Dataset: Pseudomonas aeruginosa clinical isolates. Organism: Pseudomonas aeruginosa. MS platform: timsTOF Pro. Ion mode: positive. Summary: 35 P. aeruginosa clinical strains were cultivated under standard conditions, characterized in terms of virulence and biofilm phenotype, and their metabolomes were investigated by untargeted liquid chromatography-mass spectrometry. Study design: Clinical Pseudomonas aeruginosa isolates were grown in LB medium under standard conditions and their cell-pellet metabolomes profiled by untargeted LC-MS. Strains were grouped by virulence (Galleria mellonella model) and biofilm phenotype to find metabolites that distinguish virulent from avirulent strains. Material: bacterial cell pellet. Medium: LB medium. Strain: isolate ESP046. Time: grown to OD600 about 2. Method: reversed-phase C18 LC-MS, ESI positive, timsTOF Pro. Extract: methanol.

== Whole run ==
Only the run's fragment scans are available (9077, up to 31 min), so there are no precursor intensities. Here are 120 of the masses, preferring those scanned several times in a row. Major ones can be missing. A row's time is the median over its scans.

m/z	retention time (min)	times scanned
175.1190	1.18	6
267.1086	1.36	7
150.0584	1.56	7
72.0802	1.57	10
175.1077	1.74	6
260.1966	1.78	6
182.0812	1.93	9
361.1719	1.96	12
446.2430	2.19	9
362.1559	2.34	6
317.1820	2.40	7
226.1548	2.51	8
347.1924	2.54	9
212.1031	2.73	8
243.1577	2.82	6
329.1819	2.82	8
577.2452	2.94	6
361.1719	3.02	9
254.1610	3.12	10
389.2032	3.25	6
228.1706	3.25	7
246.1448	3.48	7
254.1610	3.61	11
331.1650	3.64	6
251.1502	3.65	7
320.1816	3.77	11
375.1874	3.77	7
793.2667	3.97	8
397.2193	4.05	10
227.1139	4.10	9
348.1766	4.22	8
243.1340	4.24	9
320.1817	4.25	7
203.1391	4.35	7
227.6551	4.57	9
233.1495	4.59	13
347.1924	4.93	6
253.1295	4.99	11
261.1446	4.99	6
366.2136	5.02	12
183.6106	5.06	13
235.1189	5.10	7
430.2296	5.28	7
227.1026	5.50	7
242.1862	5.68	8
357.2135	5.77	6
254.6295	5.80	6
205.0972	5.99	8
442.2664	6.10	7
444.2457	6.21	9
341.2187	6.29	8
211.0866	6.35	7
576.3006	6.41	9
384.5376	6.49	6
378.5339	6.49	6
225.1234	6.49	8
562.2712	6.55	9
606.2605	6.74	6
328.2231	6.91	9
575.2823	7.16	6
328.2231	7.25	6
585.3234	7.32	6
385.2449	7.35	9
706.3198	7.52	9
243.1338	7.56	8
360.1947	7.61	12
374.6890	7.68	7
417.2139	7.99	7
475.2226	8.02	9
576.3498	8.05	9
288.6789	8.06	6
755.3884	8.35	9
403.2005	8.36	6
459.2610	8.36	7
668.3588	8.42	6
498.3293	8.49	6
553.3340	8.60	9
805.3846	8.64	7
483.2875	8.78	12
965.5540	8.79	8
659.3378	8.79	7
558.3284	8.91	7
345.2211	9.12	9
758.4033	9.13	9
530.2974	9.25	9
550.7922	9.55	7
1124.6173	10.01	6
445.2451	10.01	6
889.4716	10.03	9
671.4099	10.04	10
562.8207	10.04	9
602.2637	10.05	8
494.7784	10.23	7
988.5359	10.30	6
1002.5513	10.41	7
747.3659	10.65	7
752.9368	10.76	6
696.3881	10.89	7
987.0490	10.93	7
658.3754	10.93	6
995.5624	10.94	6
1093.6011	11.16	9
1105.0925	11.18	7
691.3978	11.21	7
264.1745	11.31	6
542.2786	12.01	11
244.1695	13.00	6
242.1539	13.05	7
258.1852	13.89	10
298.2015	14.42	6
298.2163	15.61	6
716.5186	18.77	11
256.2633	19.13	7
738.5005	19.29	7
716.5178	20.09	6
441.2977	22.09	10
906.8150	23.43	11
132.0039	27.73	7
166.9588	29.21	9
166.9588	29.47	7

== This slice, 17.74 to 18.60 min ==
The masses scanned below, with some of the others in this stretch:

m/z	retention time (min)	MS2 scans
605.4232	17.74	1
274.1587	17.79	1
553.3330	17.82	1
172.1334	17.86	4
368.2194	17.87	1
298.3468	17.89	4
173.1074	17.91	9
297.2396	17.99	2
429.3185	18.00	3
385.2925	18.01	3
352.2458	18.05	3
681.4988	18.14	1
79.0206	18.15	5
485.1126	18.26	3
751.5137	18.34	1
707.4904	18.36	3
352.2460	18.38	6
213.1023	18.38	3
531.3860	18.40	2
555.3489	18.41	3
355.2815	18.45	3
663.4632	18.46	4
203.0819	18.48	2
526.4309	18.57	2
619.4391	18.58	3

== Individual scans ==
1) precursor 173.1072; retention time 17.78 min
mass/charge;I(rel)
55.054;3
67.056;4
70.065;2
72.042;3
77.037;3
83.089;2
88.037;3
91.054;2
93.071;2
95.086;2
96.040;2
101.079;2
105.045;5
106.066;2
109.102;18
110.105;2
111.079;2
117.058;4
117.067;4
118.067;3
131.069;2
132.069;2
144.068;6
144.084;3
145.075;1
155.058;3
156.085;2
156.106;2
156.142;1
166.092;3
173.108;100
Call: Peaks explained: 106.066 C7H8N+, 105.045 C6H5N2+, 95.086 C7H11+, 91.054 C7H7+, 70.065 C4H8N+, 55.054 C4H7+. Composition C11H13N2+; not identified further.

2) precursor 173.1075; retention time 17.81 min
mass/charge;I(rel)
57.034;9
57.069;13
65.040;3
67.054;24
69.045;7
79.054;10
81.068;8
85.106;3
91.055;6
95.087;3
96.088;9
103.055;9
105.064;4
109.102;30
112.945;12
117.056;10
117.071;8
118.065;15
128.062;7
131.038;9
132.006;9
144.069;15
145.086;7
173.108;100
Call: Tentative composition C11H13N2+.

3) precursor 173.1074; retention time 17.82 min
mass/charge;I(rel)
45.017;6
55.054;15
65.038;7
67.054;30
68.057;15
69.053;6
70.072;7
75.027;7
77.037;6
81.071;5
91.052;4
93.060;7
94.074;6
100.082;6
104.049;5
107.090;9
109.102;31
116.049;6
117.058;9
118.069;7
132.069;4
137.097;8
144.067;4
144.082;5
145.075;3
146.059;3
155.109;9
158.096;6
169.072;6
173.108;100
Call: Peaks explained: 67.054 C5H7+, 55.054 C4H7+. Tentative composition C11H13N2+.

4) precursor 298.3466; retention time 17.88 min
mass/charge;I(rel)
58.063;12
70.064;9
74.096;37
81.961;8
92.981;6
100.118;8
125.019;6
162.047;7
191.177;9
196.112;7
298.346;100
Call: Tentative composition C20H44N+.

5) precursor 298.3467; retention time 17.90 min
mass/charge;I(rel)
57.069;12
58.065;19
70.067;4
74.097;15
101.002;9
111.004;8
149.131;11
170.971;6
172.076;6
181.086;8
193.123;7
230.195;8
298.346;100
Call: Composition C20H44N+; not identified further.

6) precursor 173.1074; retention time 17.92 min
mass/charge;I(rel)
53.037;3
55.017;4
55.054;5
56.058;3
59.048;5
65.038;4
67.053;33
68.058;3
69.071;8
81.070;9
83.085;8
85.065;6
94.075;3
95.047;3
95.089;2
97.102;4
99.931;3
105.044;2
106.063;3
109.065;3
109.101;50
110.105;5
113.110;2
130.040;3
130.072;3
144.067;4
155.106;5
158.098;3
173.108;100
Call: Composition C11H13N2+; not identified further. A better scan would help confirm this.

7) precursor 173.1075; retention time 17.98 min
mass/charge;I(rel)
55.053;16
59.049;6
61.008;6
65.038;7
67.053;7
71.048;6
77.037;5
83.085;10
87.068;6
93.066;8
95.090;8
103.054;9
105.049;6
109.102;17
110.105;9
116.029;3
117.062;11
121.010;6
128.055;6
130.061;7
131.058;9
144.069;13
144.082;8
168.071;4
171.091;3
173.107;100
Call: Tentative composition C11H13N2+.

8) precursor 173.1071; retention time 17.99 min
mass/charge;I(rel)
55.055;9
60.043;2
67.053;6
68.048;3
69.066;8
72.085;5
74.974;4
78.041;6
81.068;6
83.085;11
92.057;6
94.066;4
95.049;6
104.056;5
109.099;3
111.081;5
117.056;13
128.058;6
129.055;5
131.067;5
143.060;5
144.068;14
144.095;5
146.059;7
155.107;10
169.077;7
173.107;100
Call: Assigned product ions: 143.060 C9H7N2+, 67.053 C5H7+, 55.055 C4H7+. Tentative composition C11H13N2+.

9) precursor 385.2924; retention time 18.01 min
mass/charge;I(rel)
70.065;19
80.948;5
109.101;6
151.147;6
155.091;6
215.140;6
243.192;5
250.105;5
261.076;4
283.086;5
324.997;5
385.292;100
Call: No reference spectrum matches. No confident formula. Fragments with one fitting formula: 109.101 C8H13+, 70.065 C4H8N+.

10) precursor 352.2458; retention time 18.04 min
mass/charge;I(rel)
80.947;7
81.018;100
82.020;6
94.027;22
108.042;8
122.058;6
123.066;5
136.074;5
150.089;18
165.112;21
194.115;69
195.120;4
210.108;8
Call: C18H35NNaO4+; most likely C18H35NO4 as [M+Na]+. No structure assigned.
Ranked candidates for C18H35NO4 [M+Na]+:
  0.19 CCCCCCCCC1OOC(CCCCCCCC(N)=O)O1 (in silico)
  0.81 not listed

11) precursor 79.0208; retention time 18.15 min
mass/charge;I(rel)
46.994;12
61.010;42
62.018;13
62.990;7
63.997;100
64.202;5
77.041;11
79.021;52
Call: [M+H]+ of C2H6OS, probably Dimethyl sulfoxide, C[S+](C)[O-].
Ranked candidates for C2H6OS [M+H]+:
  0.78 Dimethyl sulfoxide, C[S+](C)[O-]
  0.22 not listed

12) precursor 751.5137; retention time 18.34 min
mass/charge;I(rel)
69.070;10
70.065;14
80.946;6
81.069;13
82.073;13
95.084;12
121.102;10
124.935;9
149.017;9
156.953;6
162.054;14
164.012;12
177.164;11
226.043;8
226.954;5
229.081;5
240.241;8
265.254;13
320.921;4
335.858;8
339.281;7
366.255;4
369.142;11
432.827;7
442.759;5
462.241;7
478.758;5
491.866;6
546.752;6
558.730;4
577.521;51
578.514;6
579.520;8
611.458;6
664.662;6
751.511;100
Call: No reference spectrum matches. No confident formula. Fragments with one fitting formula: 121.102 C9H13+, 81.069 C6H9+, 70.065 C4H8N+, 69.070 C5H9+.

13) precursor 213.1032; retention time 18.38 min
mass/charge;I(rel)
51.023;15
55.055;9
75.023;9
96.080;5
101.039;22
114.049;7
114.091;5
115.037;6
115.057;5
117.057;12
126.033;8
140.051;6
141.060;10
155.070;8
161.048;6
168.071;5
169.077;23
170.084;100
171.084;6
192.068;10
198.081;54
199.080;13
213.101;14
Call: [M+H]+ of C13H12N2O, probably Harmine, COc1ccc2c(c1)[nH]c1c(C)nccc12. Likely class: Harmala alkaloids. A better scan would help confirm this.
Ranked candidates for C13H12N2O [M+H]+:
  0.82 Harmine, COc1ccc2c(c1)[nH]c1c(C)nccc12
  0.18 not listed

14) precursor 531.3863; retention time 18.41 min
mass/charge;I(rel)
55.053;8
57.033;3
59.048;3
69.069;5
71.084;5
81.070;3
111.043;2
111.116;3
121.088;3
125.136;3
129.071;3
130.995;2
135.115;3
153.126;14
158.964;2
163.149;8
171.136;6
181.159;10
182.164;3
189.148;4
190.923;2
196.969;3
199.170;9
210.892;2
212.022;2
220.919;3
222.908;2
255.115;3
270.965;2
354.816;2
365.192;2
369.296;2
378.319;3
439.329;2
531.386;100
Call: Composition C27H56NaO8+; not identified further. This ion alone may not settle the call.

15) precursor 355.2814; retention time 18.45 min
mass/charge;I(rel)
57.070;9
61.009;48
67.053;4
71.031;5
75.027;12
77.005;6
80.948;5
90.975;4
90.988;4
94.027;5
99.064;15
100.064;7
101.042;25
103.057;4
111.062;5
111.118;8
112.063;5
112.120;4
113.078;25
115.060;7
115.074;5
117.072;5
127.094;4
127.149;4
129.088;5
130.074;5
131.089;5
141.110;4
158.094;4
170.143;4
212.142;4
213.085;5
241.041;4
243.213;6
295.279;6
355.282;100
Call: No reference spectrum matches. No confident formula. Fragments with one fitting formula: 57.070 C4H9+.

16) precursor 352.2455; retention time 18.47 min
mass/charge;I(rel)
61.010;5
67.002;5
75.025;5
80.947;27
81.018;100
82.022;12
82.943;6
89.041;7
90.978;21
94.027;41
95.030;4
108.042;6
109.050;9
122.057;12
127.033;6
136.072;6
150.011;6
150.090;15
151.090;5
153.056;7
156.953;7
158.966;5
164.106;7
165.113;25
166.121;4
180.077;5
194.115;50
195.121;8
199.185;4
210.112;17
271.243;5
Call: Fragments: 194.115 C9H17NNaO2+, 165.113 C7H17O4+, 150.090 C7H13NNaO+, 94.027 C3H5NNaO+. C18H35NNaO4+; most likely C18H35NO4 as [M+Na]+. No structure assigned.
Ranked candidates for C18H35NO4 [M+Na]+:
  0.19 CCCCCCCCC1OOC(CCCCCCCC(N)=O)O1 (in silico)
  0.81 not listed

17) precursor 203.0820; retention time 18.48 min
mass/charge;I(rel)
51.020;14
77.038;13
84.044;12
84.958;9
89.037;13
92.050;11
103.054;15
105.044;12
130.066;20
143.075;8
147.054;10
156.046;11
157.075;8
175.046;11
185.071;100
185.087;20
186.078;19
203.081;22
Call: Assigned product ions: 185.071 C11H9N2O+, 130.066 C9H8N+. C11H11N2O2+; most likely C11H10N2O2 as [M+H]+. No structure assigned.
Ranked candidates for C11H10N2O2 [M+H]+:
  0.22 Vasicinone, O=c1c2ccccc2nc2n1CCC2O
  0.78 not listed

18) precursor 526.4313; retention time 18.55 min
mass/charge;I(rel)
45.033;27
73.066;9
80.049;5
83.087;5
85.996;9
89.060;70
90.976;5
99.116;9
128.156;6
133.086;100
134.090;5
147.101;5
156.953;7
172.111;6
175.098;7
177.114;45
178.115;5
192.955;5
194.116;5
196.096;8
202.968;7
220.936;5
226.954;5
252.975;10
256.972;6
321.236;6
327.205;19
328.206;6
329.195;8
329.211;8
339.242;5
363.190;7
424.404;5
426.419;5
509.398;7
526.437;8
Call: C27H60NO8+; most likely C27H56O8 as [M+NH4]+. No structure assigned. Likely class: Organooxygen compounds. A better scan would help confirm this.

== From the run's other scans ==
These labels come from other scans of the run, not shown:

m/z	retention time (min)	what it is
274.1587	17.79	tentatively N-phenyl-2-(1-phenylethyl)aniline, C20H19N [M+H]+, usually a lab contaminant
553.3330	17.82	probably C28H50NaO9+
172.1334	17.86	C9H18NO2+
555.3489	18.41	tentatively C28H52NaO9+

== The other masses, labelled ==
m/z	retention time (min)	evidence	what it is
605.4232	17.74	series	probably an ethoxylated polymer, one of a series 44.026 Da apart in neutral mass
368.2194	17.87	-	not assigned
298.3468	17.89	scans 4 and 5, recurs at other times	tentatively C20H44N+ (perhaps background, or a peak's tail)
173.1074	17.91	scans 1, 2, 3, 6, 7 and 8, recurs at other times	probably C11H13N2+ (perhaps background, or a peak's tail)
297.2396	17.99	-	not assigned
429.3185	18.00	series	probably an ethoxylated polymer, one of a series 44.026 Da apart in neutral mass
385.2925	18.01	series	probably an ethoxylated polymer, one of a series 44.026 Da apart in neutral mass
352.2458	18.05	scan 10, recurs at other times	probably C18H35NO4 [M+Na]+ (perhaps background, or a peak's tail)
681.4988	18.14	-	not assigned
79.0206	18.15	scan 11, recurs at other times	likely Dimethyl sulfoxide, C2H6OS [M+H]+, usually a lab contaminant (perhaps background, or a peak's tail)
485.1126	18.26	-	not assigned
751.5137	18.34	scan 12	not assigned
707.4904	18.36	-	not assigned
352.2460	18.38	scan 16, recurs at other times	probably C18H35NO4 [M+Na]+ (perhaps background, or a peak's tail)
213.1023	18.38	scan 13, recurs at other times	likely Harmine, C13H12N2O [M+H]+ (perhaps background, or a peak's tail)
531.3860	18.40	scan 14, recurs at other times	probably C27H56NaO8+ (perhaps background, or a peak's tail)
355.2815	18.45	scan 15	not assigned
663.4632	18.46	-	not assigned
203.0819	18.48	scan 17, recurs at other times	probably C11H10N2O2 [M+H]+ (perhaps background, or a peak's tail)
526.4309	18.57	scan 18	probably C27H56O8 [M+NH4]+
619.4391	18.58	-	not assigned